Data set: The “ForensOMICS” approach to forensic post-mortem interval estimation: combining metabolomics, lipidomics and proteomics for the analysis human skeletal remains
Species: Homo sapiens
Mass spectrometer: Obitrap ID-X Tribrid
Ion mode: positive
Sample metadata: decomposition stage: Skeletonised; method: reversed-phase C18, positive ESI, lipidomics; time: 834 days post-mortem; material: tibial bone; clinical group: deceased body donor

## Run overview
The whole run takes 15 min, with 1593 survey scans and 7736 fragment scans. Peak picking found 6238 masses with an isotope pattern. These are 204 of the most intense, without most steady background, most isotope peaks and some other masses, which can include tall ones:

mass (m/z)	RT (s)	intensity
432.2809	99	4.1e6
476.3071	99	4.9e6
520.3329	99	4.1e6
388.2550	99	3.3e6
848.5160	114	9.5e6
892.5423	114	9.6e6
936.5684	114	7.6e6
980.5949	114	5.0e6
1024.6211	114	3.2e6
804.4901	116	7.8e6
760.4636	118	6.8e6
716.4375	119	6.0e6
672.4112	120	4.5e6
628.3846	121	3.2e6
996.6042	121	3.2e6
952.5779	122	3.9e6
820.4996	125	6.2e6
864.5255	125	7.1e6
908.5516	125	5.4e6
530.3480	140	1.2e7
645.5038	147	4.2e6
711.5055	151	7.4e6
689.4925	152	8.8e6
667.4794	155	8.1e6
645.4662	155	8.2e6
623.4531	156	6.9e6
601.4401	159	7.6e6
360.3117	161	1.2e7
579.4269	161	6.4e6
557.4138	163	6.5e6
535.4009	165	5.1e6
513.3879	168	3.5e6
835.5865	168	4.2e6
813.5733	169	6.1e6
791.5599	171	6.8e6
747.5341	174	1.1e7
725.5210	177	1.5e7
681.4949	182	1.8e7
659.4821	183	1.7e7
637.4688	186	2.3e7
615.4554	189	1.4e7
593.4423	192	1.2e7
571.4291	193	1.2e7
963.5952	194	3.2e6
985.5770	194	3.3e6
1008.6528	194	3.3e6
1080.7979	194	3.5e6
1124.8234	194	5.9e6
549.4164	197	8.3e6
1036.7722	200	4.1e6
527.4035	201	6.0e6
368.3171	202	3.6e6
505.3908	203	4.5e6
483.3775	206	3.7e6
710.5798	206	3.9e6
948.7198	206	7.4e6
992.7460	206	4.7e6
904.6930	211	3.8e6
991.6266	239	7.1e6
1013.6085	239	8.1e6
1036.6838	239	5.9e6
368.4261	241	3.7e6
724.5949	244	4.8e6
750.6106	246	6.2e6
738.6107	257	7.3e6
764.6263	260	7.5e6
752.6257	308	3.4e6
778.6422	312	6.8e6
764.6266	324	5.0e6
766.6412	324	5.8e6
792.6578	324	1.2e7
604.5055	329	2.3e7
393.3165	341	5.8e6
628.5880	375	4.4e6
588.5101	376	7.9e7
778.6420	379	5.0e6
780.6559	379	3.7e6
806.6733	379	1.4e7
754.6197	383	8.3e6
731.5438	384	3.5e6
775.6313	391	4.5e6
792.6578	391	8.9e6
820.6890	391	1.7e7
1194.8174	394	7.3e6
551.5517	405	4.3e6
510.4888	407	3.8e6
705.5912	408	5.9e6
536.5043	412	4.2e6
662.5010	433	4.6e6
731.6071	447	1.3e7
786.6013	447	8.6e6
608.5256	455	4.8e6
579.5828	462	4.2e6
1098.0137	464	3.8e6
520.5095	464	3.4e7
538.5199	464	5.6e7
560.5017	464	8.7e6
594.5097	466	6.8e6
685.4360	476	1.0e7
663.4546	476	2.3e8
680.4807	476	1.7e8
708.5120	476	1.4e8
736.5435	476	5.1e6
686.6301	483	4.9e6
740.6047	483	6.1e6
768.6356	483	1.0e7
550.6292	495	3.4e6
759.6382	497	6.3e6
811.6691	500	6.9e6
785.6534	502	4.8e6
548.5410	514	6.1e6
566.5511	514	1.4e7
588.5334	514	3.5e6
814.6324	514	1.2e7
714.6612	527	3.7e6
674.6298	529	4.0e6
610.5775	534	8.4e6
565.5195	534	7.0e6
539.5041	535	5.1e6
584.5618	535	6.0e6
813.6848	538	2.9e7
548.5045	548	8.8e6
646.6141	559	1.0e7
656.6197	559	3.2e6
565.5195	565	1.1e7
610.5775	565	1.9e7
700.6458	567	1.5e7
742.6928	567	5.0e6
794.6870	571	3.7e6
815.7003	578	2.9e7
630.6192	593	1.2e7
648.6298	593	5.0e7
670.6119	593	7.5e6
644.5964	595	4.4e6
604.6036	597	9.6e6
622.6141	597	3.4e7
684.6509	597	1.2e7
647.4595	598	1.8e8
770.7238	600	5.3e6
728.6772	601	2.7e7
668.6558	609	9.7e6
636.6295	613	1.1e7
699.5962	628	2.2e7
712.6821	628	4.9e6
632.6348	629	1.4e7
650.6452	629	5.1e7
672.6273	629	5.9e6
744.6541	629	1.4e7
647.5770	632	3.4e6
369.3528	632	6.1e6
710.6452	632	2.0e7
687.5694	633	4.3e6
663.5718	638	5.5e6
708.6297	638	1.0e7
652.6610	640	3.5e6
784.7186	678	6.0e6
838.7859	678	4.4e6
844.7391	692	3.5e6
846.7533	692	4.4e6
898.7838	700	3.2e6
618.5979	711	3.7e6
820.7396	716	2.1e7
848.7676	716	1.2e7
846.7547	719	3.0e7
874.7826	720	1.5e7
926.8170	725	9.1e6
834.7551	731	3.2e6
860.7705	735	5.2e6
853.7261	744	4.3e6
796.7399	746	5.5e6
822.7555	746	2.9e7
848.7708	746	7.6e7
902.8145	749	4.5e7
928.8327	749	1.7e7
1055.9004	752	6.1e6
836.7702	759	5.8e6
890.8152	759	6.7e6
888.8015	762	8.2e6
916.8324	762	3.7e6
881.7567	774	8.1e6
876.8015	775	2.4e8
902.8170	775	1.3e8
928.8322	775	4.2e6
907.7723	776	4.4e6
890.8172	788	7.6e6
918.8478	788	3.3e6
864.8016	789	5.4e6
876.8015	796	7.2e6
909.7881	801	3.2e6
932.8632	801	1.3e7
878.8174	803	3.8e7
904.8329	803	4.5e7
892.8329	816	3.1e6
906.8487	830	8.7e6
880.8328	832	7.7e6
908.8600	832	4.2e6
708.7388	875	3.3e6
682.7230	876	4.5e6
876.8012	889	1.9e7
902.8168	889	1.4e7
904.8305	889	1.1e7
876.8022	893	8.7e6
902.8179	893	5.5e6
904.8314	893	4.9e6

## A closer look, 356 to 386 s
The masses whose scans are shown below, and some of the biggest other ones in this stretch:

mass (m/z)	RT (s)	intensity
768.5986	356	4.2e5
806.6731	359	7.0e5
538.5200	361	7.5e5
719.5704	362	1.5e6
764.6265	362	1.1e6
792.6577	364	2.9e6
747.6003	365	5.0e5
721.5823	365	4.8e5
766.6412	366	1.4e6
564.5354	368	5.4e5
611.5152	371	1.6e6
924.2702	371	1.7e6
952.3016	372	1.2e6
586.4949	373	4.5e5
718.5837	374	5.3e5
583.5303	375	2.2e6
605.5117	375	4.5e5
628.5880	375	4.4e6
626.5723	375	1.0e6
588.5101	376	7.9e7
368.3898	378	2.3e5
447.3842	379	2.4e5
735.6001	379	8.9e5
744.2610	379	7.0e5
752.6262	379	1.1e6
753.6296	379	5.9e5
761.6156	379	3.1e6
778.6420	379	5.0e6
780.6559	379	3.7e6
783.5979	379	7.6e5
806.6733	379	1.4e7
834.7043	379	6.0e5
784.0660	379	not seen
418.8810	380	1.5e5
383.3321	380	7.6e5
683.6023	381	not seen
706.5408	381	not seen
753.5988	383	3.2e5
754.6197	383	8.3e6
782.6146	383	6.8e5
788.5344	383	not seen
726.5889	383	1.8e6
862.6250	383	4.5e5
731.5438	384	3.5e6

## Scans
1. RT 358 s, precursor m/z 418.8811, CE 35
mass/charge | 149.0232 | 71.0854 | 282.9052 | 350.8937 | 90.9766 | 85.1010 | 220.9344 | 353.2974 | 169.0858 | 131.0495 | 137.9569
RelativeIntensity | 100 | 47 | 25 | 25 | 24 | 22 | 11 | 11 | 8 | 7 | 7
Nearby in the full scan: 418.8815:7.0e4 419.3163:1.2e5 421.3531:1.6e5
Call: Small ions: 85.1010 C6H13+, 71.0854 C5H11+. The spectrum may be mixed.

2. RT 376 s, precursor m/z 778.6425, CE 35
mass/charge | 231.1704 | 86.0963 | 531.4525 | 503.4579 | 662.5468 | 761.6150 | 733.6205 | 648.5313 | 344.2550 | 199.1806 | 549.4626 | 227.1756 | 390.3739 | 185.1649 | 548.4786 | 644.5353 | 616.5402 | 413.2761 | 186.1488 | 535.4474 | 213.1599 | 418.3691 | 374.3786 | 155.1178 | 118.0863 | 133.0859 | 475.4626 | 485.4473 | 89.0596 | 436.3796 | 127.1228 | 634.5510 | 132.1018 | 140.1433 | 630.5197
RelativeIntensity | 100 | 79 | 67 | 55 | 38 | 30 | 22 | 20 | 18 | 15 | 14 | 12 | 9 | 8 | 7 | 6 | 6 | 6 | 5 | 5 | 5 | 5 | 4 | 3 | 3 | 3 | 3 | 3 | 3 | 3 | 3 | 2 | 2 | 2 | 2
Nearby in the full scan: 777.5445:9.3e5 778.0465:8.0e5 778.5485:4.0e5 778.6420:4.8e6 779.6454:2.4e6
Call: Ion formula probably C44H84N5O6+. Confidence 0.78.
Fragment ions: m/z 86.0963 C5H12N+; m/z 185.1649 C10H21N2O+; m/z 186.1488 C10H20NO2+; m/z 199.1806 C11H23N2O+; m/z 213.1599 C11H21N2O2+; m/z 227.1756 C12H23N2O2+; m/z 231.1704 C11H23N2O3+; m/z 344.2550 C17H34N3O4+; m/z 374.3786 C26H48N+; m/z 390.3739 C26H48NO+; m/z 413.2761 C20H37N4O5+; m/z 418.3691 C27H48NO2+; m/z 503.4579 C32H59N2O2+; m/z 531.4525 C33H59N2O3+; m/z 535.4474 C32H59N2O4+; m/z 548.4786 C33H62N3O3+; m/z 549.4626 C33H61N2O4+; m/z 616.5402 C38H70N3O3+; m/z 644.5353 C39H70N3O4+; m/z 648.5313 C38H70N3O5+; m/z 662.5468 C39H72N3O5+; m/z 733.6205 C43H81N4O5+ (loss of CH3NO); m/z 761.6150 C44H81N4O6+ (loss of NH3)

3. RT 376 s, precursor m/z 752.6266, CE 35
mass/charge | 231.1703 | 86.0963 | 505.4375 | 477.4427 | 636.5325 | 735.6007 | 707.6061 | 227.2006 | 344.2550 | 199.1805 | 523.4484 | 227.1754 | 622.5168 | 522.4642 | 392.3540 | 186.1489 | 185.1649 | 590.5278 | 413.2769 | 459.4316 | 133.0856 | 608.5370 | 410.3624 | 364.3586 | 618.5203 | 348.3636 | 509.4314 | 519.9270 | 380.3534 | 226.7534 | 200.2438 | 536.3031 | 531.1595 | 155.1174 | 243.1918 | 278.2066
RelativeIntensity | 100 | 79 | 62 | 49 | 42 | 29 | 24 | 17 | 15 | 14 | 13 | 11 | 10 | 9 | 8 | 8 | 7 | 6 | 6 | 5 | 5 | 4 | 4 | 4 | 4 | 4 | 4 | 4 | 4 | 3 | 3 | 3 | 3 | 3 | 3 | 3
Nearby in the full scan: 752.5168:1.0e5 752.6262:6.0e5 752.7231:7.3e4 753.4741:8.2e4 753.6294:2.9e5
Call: Ion formula probably C42H82N5O6+. Confidence 0.53.
Fragment ions: m/z 86.0963 C5H12N+; m/z 185.1649 C10H21N2O+; m/z 186.1489 C10H20NO2+; m/z 199.1805 C11H23N2O+; m/z 227.1754 C12H23N2O2+; m/z 227.2006 C14H27O2+; m/z 231.1703 C11H23N2O3+; m/z 344.2550 C17H34N3O4+; m/z 348.3636 C24H46N+; m/z 410.3624 C25H48NO3+; m/z 459.4316 C30H55N2O+; m/z 477.4427 C30H57N2O2+; m/z 505.4375 C31H57N2O3+; m/z 509.4314 C30H57N2O4+; m/z 523.4484 C31H59N2O4+; m/z 608.5370 C36H70N3O4+; m/z 618.5203 C37H68N3O4+; m/z 707.6061 C41H79N4O5+ (loss of CH3NO); m/z 735.6007 C42H79N4O6+ (loss of NH3)

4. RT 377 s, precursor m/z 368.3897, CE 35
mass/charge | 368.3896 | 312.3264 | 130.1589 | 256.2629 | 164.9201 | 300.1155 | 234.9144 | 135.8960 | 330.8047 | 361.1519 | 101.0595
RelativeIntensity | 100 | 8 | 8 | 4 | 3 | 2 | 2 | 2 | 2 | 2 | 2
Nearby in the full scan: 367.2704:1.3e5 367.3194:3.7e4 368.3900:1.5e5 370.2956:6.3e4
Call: C24H50NO+; most likely C24H49NO as [M+H]+. No structure assigned. A better scan would help confirm this. Confidence 0.92.
Chance of each structure for C24H49NO [M+H]+: N,N-dibutylhexadecanamide, CCCCCCCCCCCCCCCC(=O)N(CCCC)CCCC, p=45%; not listed, p=55%
Fragment ions: m/z 130.1589 C8H20N+; m/z 256.2629 C16H34NO+; m/z 312.3264 C20H42NO+ (loss of C4H8); m/z 368.3896 C24H50NO+ precursor

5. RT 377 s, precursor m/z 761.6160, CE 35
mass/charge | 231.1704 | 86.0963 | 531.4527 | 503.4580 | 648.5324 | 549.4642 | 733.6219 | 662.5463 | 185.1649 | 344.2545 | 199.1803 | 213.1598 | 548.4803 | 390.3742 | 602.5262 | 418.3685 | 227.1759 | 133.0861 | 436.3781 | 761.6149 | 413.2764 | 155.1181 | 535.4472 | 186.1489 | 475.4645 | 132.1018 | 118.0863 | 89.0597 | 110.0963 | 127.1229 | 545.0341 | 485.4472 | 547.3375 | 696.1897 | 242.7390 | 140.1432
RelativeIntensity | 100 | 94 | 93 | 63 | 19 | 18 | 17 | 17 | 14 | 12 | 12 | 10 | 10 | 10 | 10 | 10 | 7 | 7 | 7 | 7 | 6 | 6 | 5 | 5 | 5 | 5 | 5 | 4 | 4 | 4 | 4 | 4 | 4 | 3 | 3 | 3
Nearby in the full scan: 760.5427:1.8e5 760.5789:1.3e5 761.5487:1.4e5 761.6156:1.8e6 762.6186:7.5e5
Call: Comes out with scan 2, and the two masses fit one molecule, C44H80N4O6, as [M+NH4]+ there and [M+H]+ here. So this ion is probably C44H81N4O6+.
Fragment ions: m/z 86.0963 C5H12N+; m/z 110.0963 C7H12N+; m/z 118.0863 C5H12NO2+; m/z 127.1229 C7H15N2+; m/z 132.1018 C6H14NO2+; m/z 155.1181 C8H15N2O+; m/z 185.1649 C10H21N2O+; m/z 186.1489 C10H20NO2+; m/z 199.1803 C11H23N2O+; m/z 213.1598 C11H21N2O2+; m/z 227.1759 C12H23N2O2+; m/z 231.1704 C11H23N2O3+; m/z 344.2545 C17H34N3O4+; m/z 390.3742 C26H48NO+; m/z 413.2764 C20H37N4O5+; m/z 418.3685 C27H48NO2+; m/z 436.3781 C27H50NO3+; m/z 503.4580 C32H59N2O2+; m/z 531.4527 C33H59N2O3+; m/z 535.4472 C32H59N2O4+; m/z 549.4642 C33H61N2O4+; m/z 602.5262 C37H68N3O3+; m/z 662.5463 C39H72N3O5+ (loss of C5H9NO); m/z 733.6219 C43H81N4O5+ (loss of CO); m/z 761.6149 C44H81N4O6+ precursor

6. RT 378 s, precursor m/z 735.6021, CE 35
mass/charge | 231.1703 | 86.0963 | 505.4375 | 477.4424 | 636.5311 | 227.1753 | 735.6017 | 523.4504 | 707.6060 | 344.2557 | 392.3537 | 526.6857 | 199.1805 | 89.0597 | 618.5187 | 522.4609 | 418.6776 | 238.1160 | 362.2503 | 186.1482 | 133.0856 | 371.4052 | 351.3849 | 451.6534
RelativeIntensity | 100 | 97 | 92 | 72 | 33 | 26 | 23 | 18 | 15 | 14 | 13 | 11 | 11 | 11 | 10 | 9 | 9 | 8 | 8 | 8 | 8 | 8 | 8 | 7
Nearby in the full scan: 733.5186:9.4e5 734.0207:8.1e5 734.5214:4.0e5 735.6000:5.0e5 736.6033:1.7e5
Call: Elutes with scan 3, whose fragments include this mass, so it may be a piece broken off in the ion source. Without that clue: Tentative formulas, best first: C40H84N2O7P+ 0.39. Mass differences fit CO to 707.6060. Small ions: 89.0597 C4H9O2+, 86.0963 C5H12N+. Possible markers: 86.0963 (leucine or isoleucine immonium).

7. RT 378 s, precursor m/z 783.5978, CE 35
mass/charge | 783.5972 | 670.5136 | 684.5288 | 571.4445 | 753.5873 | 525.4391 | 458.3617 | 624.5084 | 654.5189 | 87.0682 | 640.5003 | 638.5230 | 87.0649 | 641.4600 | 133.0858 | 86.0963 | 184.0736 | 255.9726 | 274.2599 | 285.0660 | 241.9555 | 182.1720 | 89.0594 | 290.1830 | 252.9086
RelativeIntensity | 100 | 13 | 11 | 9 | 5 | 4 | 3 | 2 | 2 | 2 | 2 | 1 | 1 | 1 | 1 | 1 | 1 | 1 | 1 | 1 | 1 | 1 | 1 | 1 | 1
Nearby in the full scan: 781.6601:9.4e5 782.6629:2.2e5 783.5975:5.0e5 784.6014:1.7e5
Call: Appears at about the same time as scan 2, and the two masses fit one molecule, C44H80N4O6, as [M+NH4]+ there and [M+Na]+ here. So this ion is probably C44H80N4NaO6+.
Fragment ions: m/z 86.0963 C5H12N+; m/z 290.1830 C14H25N3NaO2+; m/z 640.5003 C37H67N3NaO4+; m/z 641.4600 C35H62N4NaO5+; m/z 753.5873 C43H78N4NaO5+ (loss of CH2O); m/z 783.5972 C44H80N4NaO6+ precursor

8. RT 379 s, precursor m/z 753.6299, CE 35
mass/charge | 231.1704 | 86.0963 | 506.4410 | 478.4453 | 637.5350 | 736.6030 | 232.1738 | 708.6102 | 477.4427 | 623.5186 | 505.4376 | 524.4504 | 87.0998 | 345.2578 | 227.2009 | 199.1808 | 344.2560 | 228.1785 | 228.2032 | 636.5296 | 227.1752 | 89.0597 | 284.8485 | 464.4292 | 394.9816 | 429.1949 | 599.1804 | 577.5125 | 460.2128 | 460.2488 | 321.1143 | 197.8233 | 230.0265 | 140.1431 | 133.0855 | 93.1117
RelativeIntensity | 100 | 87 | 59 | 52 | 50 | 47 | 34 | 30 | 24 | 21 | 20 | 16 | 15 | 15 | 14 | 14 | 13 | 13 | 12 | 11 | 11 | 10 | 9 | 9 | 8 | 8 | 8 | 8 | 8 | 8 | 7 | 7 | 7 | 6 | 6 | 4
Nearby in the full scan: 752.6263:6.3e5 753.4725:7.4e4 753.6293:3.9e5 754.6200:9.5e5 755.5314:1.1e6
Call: Mass differences fit NH3 to 736.6030. Small ions: 140.1431 C9H18N+, 89.0597 C4H9O2+, 86.0963 C5H12N+. Possible markers: 86.0963 (leucine or isoleucine immonium).

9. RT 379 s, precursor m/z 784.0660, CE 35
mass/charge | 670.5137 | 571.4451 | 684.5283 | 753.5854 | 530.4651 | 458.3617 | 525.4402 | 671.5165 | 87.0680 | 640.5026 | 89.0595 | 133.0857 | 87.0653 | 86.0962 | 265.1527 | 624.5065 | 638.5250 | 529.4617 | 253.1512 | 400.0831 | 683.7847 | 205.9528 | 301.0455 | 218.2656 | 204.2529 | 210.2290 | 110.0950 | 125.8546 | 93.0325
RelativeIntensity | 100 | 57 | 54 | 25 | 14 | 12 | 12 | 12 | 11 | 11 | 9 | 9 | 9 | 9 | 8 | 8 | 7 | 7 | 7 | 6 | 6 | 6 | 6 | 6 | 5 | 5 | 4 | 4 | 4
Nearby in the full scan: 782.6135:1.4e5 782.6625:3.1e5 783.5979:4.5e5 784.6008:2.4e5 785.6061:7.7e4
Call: Small ions: 89.0595 C4H9O2+, 86.0962 C5H12N+.

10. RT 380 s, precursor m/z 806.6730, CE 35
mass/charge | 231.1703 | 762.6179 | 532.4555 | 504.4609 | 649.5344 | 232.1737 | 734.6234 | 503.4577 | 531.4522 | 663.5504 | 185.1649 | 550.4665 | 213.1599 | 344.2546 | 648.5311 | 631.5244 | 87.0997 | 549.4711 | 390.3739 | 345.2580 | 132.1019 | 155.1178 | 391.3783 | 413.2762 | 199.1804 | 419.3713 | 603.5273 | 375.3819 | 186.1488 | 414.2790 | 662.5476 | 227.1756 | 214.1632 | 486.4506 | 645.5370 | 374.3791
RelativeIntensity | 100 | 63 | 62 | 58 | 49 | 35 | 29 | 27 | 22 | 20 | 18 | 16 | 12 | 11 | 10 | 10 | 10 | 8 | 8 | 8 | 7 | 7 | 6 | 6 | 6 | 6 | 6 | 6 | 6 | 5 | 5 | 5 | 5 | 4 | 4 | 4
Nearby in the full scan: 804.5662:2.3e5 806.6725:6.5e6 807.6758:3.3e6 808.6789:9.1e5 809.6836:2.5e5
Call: Small ions: 155.1178 C8H15N2O+, 132.1019 C6H14NO2+.

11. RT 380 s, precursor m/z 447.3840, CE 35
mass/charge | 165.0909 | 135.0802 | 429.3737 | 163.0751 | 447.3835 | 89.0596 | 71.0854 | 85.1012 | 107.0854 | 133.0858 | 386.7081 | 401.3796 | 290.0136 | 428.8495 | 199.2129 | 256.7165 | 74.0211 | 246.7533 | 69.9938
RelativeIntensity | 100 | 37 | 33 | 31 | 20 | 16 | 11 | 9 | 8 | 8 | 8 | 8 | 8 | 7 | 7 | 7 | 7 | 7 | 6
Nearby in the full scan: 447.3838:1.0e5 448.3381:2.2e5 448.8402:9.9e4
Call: Composition C29H51O3+; not identified further. Confidence 0.98.
Fragment ions: m/z 71.0854 C5H11+; m/z 85.1012 C6H13+; m/z 107.0854 C8H11+; m/z 135.0802 C9H11O+; m/z 163.0751 C10H11O2+; m/z 165.0909 C10H13O2+; m/z 429.3737 C29H49O2+ (loss of H2O); m/z 447.3835 C29H51O3+ precursor

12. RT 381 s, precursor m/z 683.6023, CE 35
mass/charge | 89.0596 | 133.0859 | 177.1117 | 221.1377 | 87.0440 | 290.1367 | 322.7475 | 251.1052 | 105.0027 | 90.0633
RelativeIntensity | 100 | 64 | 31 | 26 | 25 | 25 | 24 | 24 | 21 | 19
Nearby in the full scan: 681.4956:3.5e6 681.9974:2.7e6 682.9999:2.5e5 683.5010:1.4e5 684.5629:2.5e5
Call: Ion formula probably C41H80NO6+. What was isolated is the M+1 isotope of that ion. Confidence 0.82.

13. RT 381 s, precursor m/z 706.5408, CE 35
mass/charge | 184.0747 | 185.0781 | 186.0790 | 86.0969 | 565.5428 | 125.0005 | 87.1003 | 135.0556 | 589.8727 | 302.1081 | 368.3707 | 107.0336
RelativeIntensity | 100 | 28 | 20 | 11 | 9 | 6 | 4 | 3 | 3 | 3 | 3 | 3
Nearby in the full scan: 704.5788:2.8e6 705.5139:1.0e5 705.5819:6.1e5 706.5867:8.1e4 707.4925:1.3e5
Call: Lipid: PC 30:0 (C38H76NO8P, [M+H]+).
Fragment ions: m/z 86.0969 C5H12N+; m/z 125.0005 C2H6O4P+; m/z 184.0747 C12H10NO+

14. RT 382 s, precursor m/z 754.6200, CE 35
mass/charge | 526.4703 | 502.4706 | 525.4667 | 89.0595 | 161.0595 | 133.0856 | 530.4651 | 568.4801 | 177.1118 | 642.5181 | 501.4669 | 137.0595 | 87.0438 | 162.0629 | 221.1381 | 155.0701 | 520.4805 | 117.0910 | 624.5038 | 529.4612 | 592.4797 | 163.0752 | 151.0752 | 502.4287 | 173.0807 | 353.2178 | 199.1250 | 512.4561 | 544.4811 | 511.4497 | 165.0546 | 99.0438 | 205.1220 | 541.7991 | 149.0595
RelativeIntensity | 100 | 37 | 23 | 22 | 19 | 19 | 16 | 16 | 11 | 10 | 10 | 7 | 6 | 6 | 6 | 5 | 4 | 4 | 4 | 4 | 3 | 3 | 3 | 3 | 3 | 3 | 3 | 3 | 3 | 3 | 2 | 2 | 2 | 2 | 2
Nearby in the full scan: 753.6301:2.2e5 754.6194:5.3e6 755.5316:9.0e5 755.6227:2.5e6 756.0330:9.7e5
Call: Ion formula probably C44H84NO8+. A better scan would help confirm this.

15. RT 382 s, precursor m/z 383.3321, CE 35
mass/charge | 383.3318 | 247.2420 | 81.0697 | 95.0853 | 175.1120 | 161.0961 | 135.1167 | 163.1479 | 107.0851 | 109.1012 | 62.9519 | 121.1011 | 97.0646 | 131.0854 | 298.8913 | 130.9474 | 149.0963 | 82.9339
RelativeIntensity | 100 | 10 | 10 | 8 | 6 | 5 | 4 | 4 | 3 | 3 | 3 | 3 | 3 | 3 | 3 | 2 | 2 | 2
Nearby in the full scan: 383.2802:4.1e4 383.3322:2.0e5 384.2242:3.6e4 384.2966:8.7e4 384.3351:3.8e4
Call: C27H42O, [M+H]+: Cholest-4,6-Dien-3-One or an isomer (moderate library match). CC(C)CCCC(C)C1CCC2C3C=CC4=CC(=O)CCC4(C)C3CCC12C.
Fragment ions: m/z 81.0697 C6H9+; m/z 95.0853 C7H11+; m/z 97.0646 C6H9O+; m/z 107.0851 C8H11+; m/z 109.1012 C8H13+; m/z 121.1011 C9H13+; m/z 135.1167 C10H15+; m/z 149.0963 C10H13O+; m/z 161.0961 C11H13O+; m/z 163.1479 C12H19+; m/z 175.1120 C12H15O+; m/z 247.2420 C18H31+; m/z 383.3318 C27H43O+ precursor

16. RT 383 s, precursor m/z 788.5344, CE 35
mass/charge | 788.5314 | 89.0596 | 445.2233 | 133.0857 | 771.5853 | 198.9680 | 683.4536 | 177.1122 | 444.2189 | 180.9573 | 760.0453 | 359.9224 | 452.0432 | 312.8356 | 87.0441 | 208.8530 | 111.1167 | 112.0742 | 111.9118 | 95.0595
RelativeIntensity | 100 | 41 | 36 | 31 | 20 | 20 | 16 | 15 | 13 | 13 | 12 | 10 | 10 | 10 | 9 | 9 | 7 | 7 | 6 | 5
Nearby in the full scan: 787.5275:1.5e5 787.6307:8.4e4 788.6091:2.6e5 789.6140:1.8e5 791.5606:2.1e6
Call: Small ions: 111.1167 C8H15+, 89.0596 C4H9O2+, 87.0441 C4H7O2+. Possible markers: 89.0596 (polyethylene glycol unit).

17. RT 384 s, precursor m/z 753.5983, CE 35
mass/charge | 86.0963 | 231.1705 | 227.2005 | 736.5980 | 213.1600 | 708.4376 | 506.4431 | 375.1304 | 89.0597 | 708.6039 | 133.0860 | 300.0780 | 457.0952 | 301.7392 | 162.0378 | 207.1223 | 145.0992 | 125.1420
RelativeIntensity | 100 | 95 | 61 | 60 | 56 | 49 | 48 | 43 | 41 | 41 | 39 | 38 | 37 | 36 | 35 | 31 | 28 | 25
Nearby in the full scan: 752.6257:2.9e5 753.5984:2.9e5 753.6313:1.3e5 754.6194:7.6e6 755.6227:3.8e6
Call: Small ions: 89.0597 C4H9O2+, 86.0963 C5H12N+. Possible markers: 89.0597 (polyethylene glycol unit), 86.0963 (leucine or isoleucine immonium).

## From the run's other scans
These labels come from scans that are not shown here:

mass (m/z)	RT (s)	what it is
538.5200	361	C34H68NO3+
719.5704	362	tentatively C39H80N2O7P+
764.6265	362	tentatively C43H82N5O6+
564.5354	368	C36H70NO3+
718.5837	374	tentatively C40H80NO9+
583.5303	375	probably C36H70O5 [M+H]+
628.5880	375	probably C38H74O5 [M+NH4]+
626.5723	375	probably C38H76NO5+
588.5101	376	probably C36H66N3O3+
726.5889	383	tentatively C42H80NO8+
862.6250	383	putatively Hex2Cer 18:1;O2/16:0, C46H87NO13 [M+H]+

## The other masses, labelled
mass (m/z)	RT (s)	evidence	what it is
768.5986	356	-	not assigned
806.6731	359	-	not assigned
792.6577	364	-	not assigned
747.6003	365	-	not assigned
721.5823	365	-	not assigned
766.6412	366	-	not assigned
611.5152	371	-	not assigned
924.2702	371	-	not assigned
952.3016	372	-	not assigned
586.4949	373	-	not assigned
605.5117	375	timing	probably [M+Na]+ of the molecule that gives 583.5303 (C36H70O5)
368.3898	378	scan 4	probably C24H49NO [M+H]+
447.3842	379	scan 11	C29H51O3+
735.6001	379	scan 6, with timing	probably an in-source fragment of the molecule that gives 752.6262 (tentatively C42H82N5O6+)
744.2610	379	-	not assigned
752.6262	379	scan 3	tentatively C42H82N5O6+
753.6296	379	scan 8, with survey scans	probably an isotope peak of 752.6262
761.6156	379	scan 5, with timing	probably [M+H]+ of the molecule that gives 778.6420 (tentatively C44H80N4O6)
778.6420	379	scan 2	tentatively C44H84N5O6+, which with 761.6156 and 783.5979 fits [M+NH4]+ of C44H80N4O6
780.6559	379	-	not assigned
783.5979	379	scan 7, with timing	probably [M+Na]+ of the molecule that gives 778.6420 (tentatively C44H80N4O6)
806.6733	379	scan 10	not assigned
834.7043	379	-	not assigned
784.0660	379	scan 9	not assigned
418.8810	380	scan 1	not assigned
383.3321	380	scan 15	tentatively Cholest-4,6-Dien-3-One or an isomer, C27H42O [M+H]+
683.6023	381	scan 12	perhaps an isotope peak of C41H80NO6+ (not in the survey scan, so doubtful)
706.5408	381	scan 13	PC 30:0, C38H76NO8P [M+H]+ (not in the survey scan, so doubtful)
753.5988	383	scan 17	not assigned
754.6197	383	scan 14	tentatively C44H84NO8+
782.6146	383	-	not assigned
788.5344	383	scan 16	not assigned
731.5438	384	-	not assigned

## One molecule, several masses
- At 375 s, 2 masses probably come from one molecule, C36H70O5: 583.5303 [M+H]+ and 605.5117 [M+Na]+.
- At 379 s, 3 masses probably come from one molecule, C44H80N4O6: 778.6420 [M+NH4]+, 761.6156 [M+H]+ and 783.5979 [M+Na]+.